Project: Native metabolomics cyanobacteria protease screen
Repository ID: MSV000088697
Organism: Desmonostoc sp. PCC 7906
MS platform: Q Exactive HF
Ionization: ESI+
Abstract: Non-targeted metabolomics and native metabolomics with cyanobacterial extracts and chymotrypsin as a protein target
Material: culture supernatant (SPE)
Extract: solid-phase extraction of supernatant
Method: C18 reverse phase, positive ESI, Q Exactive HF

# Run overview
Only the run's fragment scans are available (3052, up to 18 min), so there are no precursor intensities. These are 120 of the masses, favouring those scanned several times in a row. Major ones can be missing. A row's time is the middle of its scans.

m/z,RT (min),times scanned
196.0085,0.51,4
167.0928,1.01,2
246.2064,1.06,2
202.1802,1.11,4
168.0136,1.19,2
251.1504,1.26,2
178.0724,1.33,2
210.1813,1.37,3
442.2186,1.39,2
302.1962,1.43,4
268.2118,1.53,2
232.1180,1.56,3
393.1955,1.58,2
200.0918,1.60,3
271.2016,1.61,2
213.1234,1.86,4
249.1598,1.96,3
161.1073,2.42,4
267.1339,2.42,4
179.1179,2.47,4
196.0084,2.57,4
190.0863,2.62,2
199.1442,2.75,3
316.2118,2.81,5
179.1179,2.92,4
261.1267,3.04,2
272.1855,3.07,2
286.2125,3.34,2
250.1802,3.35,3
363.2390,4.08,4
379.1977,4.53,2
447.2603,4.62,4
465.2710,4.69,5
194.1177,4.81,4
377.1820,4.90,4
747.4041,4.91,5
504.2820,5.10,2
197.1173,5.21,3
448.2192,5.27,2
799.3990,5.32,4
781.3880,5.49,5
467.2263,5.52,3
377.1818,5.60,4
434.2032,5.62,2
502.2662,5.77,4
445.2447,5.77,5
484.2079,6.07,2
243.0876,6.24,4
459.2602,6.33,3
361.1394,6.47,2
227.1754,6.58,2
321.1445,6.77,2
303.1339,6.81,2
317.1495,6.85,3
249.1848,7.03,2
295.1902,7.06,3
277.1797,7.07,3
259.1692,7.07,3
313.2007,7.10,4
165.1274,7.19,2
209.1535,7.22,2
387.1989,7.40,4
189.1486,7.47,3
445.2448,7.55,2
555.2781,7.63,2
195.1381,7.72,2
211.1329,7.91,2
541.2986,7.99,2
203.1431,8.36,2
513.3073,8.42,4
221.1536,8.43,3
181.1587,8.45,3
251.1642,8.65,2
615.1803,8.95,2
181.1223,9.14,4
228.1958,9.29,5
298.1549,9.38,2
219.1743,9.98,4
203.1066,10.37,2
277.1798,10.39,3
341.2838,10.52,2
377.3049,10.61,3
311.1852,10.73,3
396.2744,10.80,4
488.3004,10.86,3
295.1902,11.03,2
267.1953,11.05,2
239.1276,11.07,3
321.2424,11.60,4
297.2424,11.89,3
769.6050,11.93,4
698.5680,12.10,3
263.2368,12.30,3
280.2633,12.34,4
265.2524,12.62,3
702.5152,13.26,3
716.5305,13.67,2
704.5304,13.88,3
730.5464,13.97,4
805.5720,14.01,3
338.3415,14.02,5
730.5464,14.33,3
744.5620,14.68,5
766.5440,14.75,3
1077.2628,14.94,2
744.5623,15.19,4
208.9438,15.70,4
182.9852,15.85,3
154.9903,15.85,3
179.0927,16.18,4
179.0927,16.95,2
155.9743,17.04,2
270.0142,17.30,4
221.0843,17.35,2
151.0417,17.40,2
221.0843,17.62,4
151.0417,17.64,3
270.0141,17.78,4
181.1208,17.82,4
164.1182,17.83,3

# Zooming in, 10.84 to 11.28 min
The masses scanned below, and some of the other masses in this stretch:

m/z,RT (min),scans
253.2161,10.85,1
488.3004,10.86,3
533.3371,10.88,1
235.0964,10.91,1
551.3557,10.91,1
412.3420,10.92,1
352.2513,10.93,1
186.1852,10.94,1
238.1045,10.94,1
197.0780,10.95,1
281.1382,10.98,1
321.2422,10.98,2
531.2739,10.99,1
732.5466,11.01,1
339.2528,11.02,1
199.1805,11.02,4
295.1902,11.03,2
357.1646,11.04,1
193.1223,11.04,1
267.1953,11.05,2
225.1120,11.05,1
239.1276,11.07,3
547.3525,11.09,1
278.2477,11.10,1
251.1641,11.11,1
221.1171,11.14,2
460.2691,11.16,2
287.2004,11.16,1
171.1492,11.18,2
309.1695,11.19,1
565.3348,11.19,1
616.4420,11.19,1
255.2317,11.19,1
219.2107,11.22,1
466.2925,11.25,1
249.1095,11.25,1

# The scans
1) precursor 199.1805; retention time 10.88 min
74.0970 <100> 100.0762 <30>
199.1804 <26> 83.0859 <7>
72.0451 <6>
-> Likely formula C11H22N2O ([M+H]+, ion C11H23N2O+).
Peaks:
72.0451 = C3H6NO+
74.0970 = C4H12N+
83.0859 = C6H11+
100.0762 = C5H10NO+ (C6H13N lost)
199.1804 = C11H23N2O+ (precursor)
Candidates for C11H22N2O [M+H]+, with the chance of each:
0.20 3-cyclohexyl-1,1-diethylurea, CCN(CC)C(=O)NC1CCCCC1
0.80 none of these

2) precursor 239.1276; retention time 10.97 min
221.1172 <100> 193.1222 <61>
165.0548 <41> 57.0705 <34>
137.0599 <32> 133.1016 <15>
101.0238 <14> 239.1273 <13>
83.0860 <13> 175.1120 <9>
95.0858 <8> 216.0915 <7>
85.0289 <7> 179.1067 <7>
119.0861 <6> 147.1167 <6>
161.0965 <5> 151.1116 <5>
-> Likely formula C13H18O4 ([M+H]+, ion C13H19O4+).
Peaks:
57.0705 = C4H9+
83.0860 = C6H11+
85.0289 = C4H5O2+
95.0858 = C7H11+
101.0238 = C4H5O3+
119.0861 = C9H11+
133.1016 = C10H13+
137.0599 = C8H9O2+
147.1167 = C11H15+ (C2H4O4 lost)
151.1116 = C10H15O+ (C3H4O3 lost)
161.0965 = C11H13O+ (C2H6O3 lost)
165.0548 = C9H9O3+ (C4H10O lost)
175.1120 = C12H15O+ (CH2O2 + H2O lost)
179.1067 = C11H15O2+ (C2H4O2 lost)
193.1222 = C12H17O2+ (CH2O2 lost)
221.1172 = C13H17O3+ (H2O lost)
239.1273 = C13H19O4+ (precursor)

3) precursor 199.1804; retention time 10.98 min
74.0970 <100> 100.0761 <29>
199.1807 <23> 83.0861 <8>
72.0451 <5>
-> Likely formula C11H22N2O ([M+H]+, ion C11H23N2O+).
Peaks:
72.0451 = C3H6NO+
74.0970 = C4H12N+
83.0861 = C6H11+
100.0761 = C5H10NO+ (C6H13N lost)
199.1807 = C11H23N2O+ (precursor)
Candidates for C11H22N2O [M+H]+, with the chance of each:
0.20 3-cyclohexyl-1,1-diethylurea, CCN(CC)C(=O)NC1CCCCC1
0.80 none of these

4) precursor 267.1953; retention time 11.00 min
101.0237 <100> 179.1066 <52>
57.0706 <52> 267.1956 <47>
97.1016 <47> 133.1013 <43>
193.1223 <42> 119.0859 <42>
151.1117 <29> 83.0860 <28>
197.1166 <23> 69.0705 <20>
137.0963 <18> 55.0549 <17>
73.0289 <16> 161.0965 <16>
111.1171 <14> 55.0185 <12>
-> Ion formula C16H27O3+; adduct and structure open.
Peaks:
55.0185 = C3H3O+
55.0549 = C4H7+
57.0706 = C4H9+
69.0705 = C5H9+
73.0289 = C3H5O2+
83.0860 = C6H11+
97.1016 = C7H13+
101.0237 = C4H5O3+
111.1171 = C8H15+
119.0859 = C9H11+
133.1013 = C10H13+
137.0963 = C9H13O+
151.1117 = C10H15O+
179.1066 = C11H15O2+ (C5H12O lost)
193.1223 = C12H17O2+ (C4H10O lost)
267.1956 = C16H27O3+ (precursor)

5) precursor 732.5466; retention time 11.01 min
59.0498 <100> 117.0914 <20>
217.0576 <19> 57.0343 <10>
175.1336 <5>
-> PPG (12), CC(O)COC(C)COC(C)COC(C)COC(C)COC(C)COC(C)COC(C)COC(C)COC(C)COC(C)COC(C)CO; C36H74O13, [M+NH4]+. No standard was run. Class: Organooxygen compounds.
Peaks:
57.0343 = C3H5O+
59.0498 = C3H7O+
117.0914 = C6H13O2+
175.1336 = C9H19O3+
Candidates for C36H74O13 [M+NH4]+, with the chance of each:
0.91 PPG (12), CC(O)COC(C)COC(C)COC(C)COC(C)COC(C)COC(C)COC(C)COC(C)COC(C)COC(C)COC(C)CO
0.09 none of these

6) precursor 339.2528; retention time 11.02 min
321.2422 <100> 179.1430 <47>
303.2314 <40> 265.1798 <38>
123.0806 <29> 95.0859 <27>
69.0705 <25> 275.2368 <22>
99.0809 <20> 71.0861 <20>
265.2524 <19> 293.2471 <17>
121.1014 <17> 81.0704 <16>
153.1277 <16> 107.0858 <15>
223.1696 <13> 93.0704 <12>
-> Likely formula C20H34O4 ([M+H]+, ion C20H35O4+).
Peaks:
69.0705 = C5H9+
71.0861 = C5H11+
81.0704 = C6H9+
93.0704 = C7H9+
95.0859 = C7H11+
99.0809 = C6H11O+
107.0858 = C8H11+
121.1014 = C9H13+
123.0806 = C8H11O+
153.1277 = C10H17O+
179.1430 = C12H19O+
223.1696 = C14H23O2+
265.1798 = C16H25O3+ (C4H10O lost)
265.2524 = C18H33O+ (C2H2O3 lost)
275.2368 = C19H31O+ (CH2O2 + H2O lost)

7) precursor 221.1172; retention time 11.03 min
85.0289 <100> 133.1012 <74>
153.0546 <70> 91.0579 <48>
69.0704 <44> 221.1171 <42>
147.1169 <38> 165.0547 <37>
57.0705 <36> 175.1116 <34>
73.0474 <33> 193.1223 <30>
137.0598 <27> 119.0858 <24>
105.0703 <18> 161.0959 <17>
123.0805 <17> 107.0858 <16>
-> Comes out with scan 2, and together they fit one molecule, C13H18O4, as [M+H]+ there and [M+H-H2O]+ here. The ion is then C13H17O3+.
Peaks:
57.0705 = C4H9+
69.0704 = C5H9+
85.0289 = C4H5O2+
105.0703 = C8H9+
107.0858 = C8H11+
119.0858 = C9H11+
123.0805 = C8H11O+ (C5H6O2 lost)
133.1012 = C10H13+ (C3H4O3 lost)
137.0598 = C8H9O2+ (C5H8O lost)
147.1169 = C11H15+ (C2H2O3 lost)
153.0546 = C8H9O3+ (C5H8 lost)
161.0959 = C11H13O+ (C2H4O2 lost)
165.0547 = C9H9O3+ (C4H8 lost)
175.1116 = C12H15O+ (CH2O2 lost)
193.1223 = C12H17O2+ (CO lost)
221.1171 = C13H17O3+ (precursor)

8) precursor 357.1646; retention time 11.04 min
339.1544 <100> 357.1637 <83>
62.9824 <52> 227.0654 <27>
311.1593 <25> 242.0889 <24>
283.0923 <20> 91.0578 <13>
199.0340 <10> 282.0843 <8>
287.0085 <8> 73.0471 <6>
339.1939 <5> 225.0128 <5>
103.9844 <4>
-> Precursor loses H2O to 339.1544, CH2O2 to 311.1593. Formula: undetermined. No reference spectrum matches.

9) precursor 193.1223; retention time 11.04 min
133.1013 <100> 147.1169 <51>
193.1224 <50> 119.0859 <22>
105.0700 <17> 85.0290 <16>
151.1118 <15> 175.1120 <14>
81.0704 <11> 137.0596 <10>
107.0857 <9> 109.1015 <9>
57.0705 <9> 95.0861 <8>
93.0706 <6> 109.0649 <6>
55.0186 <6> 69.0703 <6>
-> Ion formula C12H17O2+; adduct and structure open.
Peaks:
55.0186 = C3H3O+
57.0705 = C4H9+
69.0703 = C5H9+
81.0704 = C6H9+
85.0290 = C4H5O2+
93.0706 = C7H9+
95.0861 = C7H11+ (C5H6O2 lost)
105.0700 = C8H9+ (C4H8O2 lost)
107.0857 = C8H11+ (C4H6O2 lost)
109.0649 = C7H9O+ (C5H8O lost)
109.1015 = C8H13+ (C4H4O2 lost)
119.0859 = C9H11+ (C3H6O2 lost)
133.1013 = C10H13+ (C2H4O2 lost)
137.0596 = C8H9O2+ (C4H8 lost)
147.1169 = C11H15+ (CH2O2 lost)
151.1118 = C10H15O+ (C2H2O lost)
175.1120 = C12H15O+ (H2O lost)
193.1224 = C12H17O2+ (precursor)

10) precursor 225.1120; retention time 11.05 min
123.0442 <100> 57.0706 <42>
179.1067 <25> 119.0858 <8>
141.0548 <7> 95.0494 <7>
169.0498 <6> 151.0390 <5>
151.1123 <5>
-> Likely formula C12H16O4 ([M+H]+, ion C12H17O4+).
Peaks:
57.0706 = C4H9+
95.0494 = C6H7O+
119.0858 = C9H11+
123.0442 = C7H7O2+
141.0548 = C7H9O3+ (C5H8O lost)
151.0390 = C8H7O3+ (C4H10O lost)
151.1123 = C10H15O+ (C2H2O3 lost)
169.0498 = C8H9O4+ (C4H8 lost)
179.1067 = C11H15O2+ (CH2O2 lost)

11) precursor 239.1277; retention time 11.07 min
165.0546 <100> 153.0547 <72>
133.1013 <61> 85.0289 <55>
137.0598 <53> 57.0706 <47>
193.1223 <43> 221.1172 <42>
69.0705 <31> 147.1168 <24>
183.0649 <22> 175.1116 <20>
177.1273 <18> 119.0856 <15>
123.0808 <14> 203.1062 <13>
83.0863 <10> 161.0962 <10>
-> Ion formula C13H19O4+; adduct and structure open.
Peaks:
57.0706 = C4H9+
69.0705 = C5H9+
83.0863 = C6H11+
85.0289 = C4H5O2+
119.0856 = C9H11+
123.0808 = C8H11O+
133.1013 = C10H13+
137.0598 = C8H9O2+
147.1168 = C11H15+ (C2H4O4 lost)
153.0547 = C8H9O3+ (C5H10O lost)
161.0962 = C11H13O+ (C2H6O3 lost)
165.0546 = C9H9O3+ (C4H10O lost)
175.1116 = C12H15O+ (CH2O2 + H2O lost)
177.1273 = C12H17O+ (CH2O3 lost)
183.0649 = C9H11O4+ (C4H8 lost)
193.1223 = C12H17O2+ (CH2O2 lost)
221.1172 = C13H17O3+ (H2O lost)

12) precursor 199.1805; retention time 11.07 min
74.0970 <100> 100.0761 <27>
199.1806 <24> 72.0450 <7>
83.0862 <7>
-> Likely formula C11H22N2O ([M+H]+, ion C11H23N2O+).
Peaks:
72.0450 = C3H6NO+
74.0970 = C4H12N+
83.0862 = C6H11+
100.0761 = C5H10NO+ (C6H13N lost)
199.1806 = C11H23N2O+ (precursor)
Candidates for C11H22N2O [M+H]+, with the chance of each:
0.20 3-cyclohexyl-1,1-diethylurea, CCN(CC)C(=O)NC1CCCCC1
0.80 none of these

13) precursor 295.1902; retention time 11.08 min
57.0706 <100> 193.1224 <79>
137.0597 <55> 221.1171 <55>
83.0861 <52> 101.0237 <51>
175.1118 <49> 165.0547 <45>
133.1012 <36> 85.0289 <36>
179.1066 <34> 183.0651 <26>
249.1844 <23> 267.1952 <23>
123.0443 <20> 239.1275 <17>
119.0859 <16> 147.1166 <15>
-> Ion formula C17H27O4+; adduct and structure open.
Peaks:
57.0706 = C4H9+
83.0861 = C6H11+
85.0289 = C4H5O2+
101.0237 = C4H5O3+
119.0859 = C9H11+
123.0443 = C7H7O2+
133.1012 = C10H13+
137.0597 = C8H9O2+
147.1166 = C11H15+
165.0547 = C9H9O3+
175.1118 = C12H15O+
179.1066 = C11H15O2+
183.0651 = C9H11O4+
193.1224 = C12H17O2+
221.1171 = C13H17O3+ (C4H10O lost)
239.1275 = C13H19O4+ (C4H8 lost)
267.1952 = C16H27O3+ (CO lost)

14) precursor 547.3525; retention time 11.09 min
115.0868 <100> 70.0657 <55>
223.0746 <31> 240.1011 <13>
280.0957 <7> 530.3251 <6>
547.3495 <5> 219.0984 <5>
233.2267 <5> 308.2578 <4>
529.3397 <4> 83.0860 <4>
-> By mass alone: 115.0868 C5H11N2O+, 70.0657 C4H8N+. Ranked ion formulas (unconfirmed): C26H51N4O6S+ 0.21. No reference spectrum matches.

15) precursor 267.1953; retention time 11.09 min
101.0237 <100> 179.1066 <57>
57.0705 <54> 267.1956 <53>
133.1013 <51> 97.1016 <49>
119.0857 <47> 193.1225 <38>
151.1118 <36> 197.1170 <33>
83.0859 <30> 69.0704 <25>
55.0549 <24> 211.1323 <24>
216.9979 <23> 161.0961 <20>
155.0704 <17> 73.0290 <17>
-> Ion formula C16H27O3+; adduct and structure open.
Peaks:
55.0549 = C4H7+
57.0705 = C4H9+
69.0704 = C5H9+
73.0290 = C3H5O2+
83.0859 = C6H11+
97.1016 = C7H13+
101.0237 = C4H5O3+
119.0857 = C9H11+
133.1013 = C10H13+
151.1118 = C10H15O+
155.0704 = C8H11O3+
179.1066 = C11H15O2+ (C5H12O lost)
193.1225 = C12H17O2+ (C4H10O lost)
197.1170 = C11H17O3+ (C5H10 lost)
267.1956 = C16H27O3+ (precursor)

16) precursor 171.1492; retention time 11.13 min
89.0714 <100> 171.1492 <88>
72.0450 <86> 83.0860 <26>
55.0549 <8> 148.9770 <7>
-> Likely formula C9H18N2O ([M+H]+, ion C9H19N2O+).
Peaks:
55.0549 = C4H7+
72.0450 = C3H6NO+ (C6H13N lost)
83.0860 = C6H11+ (C3H8N2O lost)
89.0714 = C3H9N2O+ (C6H10 lost)
171.1492 = C9H19N2O+ (precursor)
Candidates for C9H18N2O [M+H]+, with the chance of each:
0.28 3-Cyclohexyl-1,1-dimethylurea, CN(C)C(=O)NC1CCCCC1
0.72 none of these

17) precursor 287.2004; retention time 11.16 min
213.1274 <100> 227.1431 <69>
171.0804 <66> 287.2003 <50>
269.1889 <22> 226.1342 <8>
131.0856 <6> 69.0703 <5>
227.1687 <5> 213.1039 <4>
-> Ion formula C19H27O2+; adduct and structure open. Class: Prenol lipids.
Peaks:
69.0703 = C5H9+
131.0856 = C10H11+
171.0804 = C12H11O+
213.1274 = C15H17O+ (C4H10O lost)
227.1431 = C16H19O+ (C3H8O lost)
287.2003 = C19H27O2+ (precursor)

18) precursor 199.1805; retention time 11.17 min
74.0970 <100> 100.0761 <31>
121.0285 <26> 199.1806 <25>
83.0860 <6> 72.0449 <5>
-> Likely formula C11H22N2O ([M+H]+, ion C11H23N2O+). Class: Organic carbonic acids and derivatives.
Peaks:
72.0449 = C3H6NO+
74.0970 = C4H12N+
83.0860 = C6H11+
100.0761 = C5H10NO+ (C6H13N lost)
199.1806 = C11H23N2O+ (precursor)
Candidates for C11H22N2O [M+H]+, with the chance of each:
0.20 3-cyclohexyl-1,1-diethylurea, CCN(CC)C(=O)NC1CCCCC1
0.80 none of these

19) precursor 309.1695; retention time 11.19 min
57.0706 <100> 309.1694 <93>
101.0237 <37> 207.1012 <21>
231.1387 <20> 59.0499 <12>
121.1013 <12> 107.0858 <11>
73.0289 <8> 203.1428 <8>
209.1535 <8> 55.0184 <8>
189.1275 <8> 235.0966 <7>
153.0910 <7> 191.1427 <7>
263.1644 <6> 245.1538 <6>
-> Ion formula C17H25O5+; adduct and structure open.
Peaks:
55.0184 = C3H3O+
57.0706 = C4H9+
59.0499 = C3H7O+
73.0289 = C3H5O2+
101.0237 = C4H5O3+
107.0858 = C8H11+
121.1013 = C9H13+
153.0910 = C9H13O2+
189.1275 = C13H17O+
191.1427 = C13H19O+
203.1428 = C14H19O+
207.1012 = C12H15O3+
209.1535 = C13H21O2+
231.1387 = C15H19O2+ (C2H6O3 lost)
235.0966 = C13H15O4+ (C4H10O lost)
245.1538 = C16H21O2+ (CH2O2 + H2O lost)
263.1644 = C16H23O3+ (CH2O2 lost)
309.1694 = C17H25O5+ (precursor)

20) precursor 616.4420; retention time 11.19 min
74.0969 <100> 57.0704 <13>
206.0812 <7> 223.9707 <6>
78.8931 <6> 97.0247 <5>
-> Ranked ion formulas (unconfirmed): C33H62NO9+ 0.59. Under C33H62NO9+: assigned product ions: 206.0812 C11H12NO3+, 74.0969 C4H12N+, 57.0704 C4H9+. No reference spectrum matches.

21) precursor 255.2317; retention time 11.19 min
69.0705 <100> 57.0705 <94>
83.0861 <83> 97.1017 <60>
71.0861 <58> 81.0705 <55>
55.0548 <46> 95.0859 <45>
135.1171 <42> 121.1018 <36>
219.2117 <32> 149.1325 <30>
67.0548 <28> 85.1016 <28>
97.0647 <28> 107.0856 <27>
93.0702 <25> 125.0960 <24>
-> Ion formula C16H31O2+; adduct and structure open. Class: Fatty Acyls.
Peaks:
55.0548 = C4H7+
57.0705 = C4H9+
67.0548 = C5H7+
69.0705 = C5H9+
71.0861 = C5H11+
81.0705 = C6H9+
83.0861 = C6H11+
85.1016 = C6H13+
93.0702 = C7H9+
95.0859 = C7H11+
97.0647 = C6H9O+
97.1017 = C7H13+
107.0856 = C8H11+
121.1018 = C9H13+
125.0960 = C8H13O+
135.1171 = C10H15+
219.2117 = C16H27+ (2 H2O lost)

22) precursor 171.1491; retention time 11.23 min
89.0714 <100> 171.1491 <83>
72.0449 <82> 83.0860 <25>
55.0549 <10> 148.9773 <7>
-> Likely formula C9H18N2O ([M+H]+, ion C9H19N2O+).
Peaks:
55.0549 = C4H7+
72.0449 = C3H6NO+ (C6H13N lost)
83.0860 = C6H11+ (C3H8N2O lost)
89.0714 = C3H9N2O+ (C6H10 lost)
171.1491 = C9H19N2O+ (precursor)
Candidates for C9H18N2O [M+H]+, with the chance of each:
0.28 3-Cyclohexyl-1,1-dimethylurea, CN(C)C(=O)NC1CCCCC1
0.72 none of these

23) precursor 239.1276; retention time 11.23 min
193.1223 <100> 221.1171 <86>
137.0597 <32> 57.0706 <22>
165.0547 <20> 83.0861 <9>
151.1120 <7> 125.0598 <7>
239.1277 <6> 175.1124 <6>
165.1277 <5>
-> Likely formula C13H18O4 ([M+H]+, ion C13H19O4+).
Peaks:
57.0706 = C4H9+
83.0861 = C6H11+
125.0598 = C7H9O2+
137.0597 = C8H9O2+
151.1120 = C10H15O+ (C3H4O3 lost)
165.0547 = C9H9O3+ (C4H10O lost)
165.1277 = C11H17O+ (C2H2O3 lost)
175.1124 = C12H15O+ (CH2O2 + H2O lost)
193.1223 = C12H17O2+ (CH2O2 lost)
221.1171 = C13H17O3+ (H2O lost)
239.1277 = C13H19O4+ (precursor)

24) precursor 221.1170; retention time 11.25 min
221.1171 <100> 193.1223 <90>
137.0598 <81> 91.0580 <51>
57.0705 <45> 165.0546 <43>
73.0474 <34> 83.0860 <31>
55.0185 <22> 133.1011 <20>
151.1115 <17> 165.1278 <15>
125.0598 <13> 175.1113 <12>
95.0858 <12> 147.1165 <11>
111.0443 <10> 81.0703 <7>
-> This mass peaks at the same time as that of scan 2, and together they fit one molecule, C13H18O4, as [M+H]+ there and [M+H-H2O]+ here. So this ion is probably C13H17O3+.
Peaks:
55.0185 = C3H3O+
57.0705 = C4H9+
81.0703 = C6H9+
83.0860 = C6H11+
95.0858 = C7H11+
111.0443 = C6H7O2+
125.0598 = C7H9O2+ (C6H8O lost)
133.1011 = C10H13+ (C3H4O3 lost)
137.0598 = C8H9O2+ (C5H8O lost)
147.1165 = C11H15+ (C2H2O3 lost)
151.1115 = C10H15O+ (C3H2O2 lost)
165.0546 = C9H9O3+ (C4H8 lost)
165.1278 = C11H17O+ (C2O2 lost)
175.1113 = C12H15O+ (CH2O2 lost)
193.1223 = C12H17O2+ (CO lost)
221.1171 = C13H17O3+ (precursor)

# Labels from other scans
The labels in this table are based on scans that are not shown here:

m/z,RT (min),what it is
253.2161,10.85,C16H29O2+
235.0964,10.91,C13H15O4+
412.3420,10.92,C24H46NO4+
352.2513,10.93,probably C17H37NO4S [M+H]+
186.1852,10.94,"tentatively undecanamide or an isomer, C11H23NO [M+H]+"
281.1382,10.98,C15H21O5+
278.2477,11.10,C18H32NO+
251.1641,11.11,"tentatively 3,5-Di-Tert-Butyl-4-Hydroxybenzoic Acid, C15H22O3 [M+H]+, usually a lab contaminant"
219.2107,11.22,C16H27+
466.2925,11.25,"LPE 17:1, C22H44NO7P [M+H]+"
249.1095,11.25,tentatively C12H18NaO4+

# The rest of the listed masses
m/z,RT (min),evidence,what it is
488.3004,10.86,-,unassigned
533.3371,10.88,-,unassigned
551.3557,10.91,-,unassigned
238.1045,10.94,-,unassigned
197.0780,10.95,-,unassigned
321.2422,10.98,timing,probably [M+H-H2O]+ of the molecule that gives 339.2528 (C20H34O4)
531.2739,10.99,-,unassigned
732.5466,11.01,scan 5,"PPG (12), C36H74O13 [M+NH4]+, usually a lab contaminant"
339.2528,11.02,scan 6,probably C20H34O4 [M+H]+
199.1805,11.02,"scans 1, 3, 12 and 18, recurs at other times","probably C11H22N2O [M+H]+ (perhaps background, or a peak's tail)"
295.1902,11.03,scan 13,C17H27O4+
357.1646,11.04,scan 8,unassigned
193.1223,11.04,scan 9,C12H17O2+
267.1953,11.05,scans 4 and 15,C16H27O3+
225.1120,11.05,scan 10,probably C12H16O4 [M+H]+
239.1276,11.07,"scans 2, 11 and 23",probably C13H18O4 [M+H]+
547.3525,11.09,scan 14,unassigned
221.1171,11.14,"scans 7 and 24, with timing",probably [M+H-H2O]+ of the molecule that gives 239.1276 (C13H18O4)
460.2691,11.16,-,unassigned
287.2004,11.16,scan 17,C19H27O2+
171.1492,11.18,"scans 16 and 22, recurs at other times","probably C9H18N2O [M+H]+ (perhaps background, or a peak's tail)"
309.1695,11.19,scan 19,C17H25O5+
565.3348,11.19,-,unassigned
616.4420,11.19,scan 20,unassigned
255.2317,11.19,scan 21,C16H31O2+

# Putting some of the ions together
- At 11.02 min, 2 masses probably come from one molecule, C20H34O4: 339.2528 [M+H]+ and 321.2422 [M+H-H2O]+.
- At 11.07 min, 2 masses probably come from one molecule, C13H18O4: 239.1276 [M+H]+ and 221.1171 [M+H-H2O]+.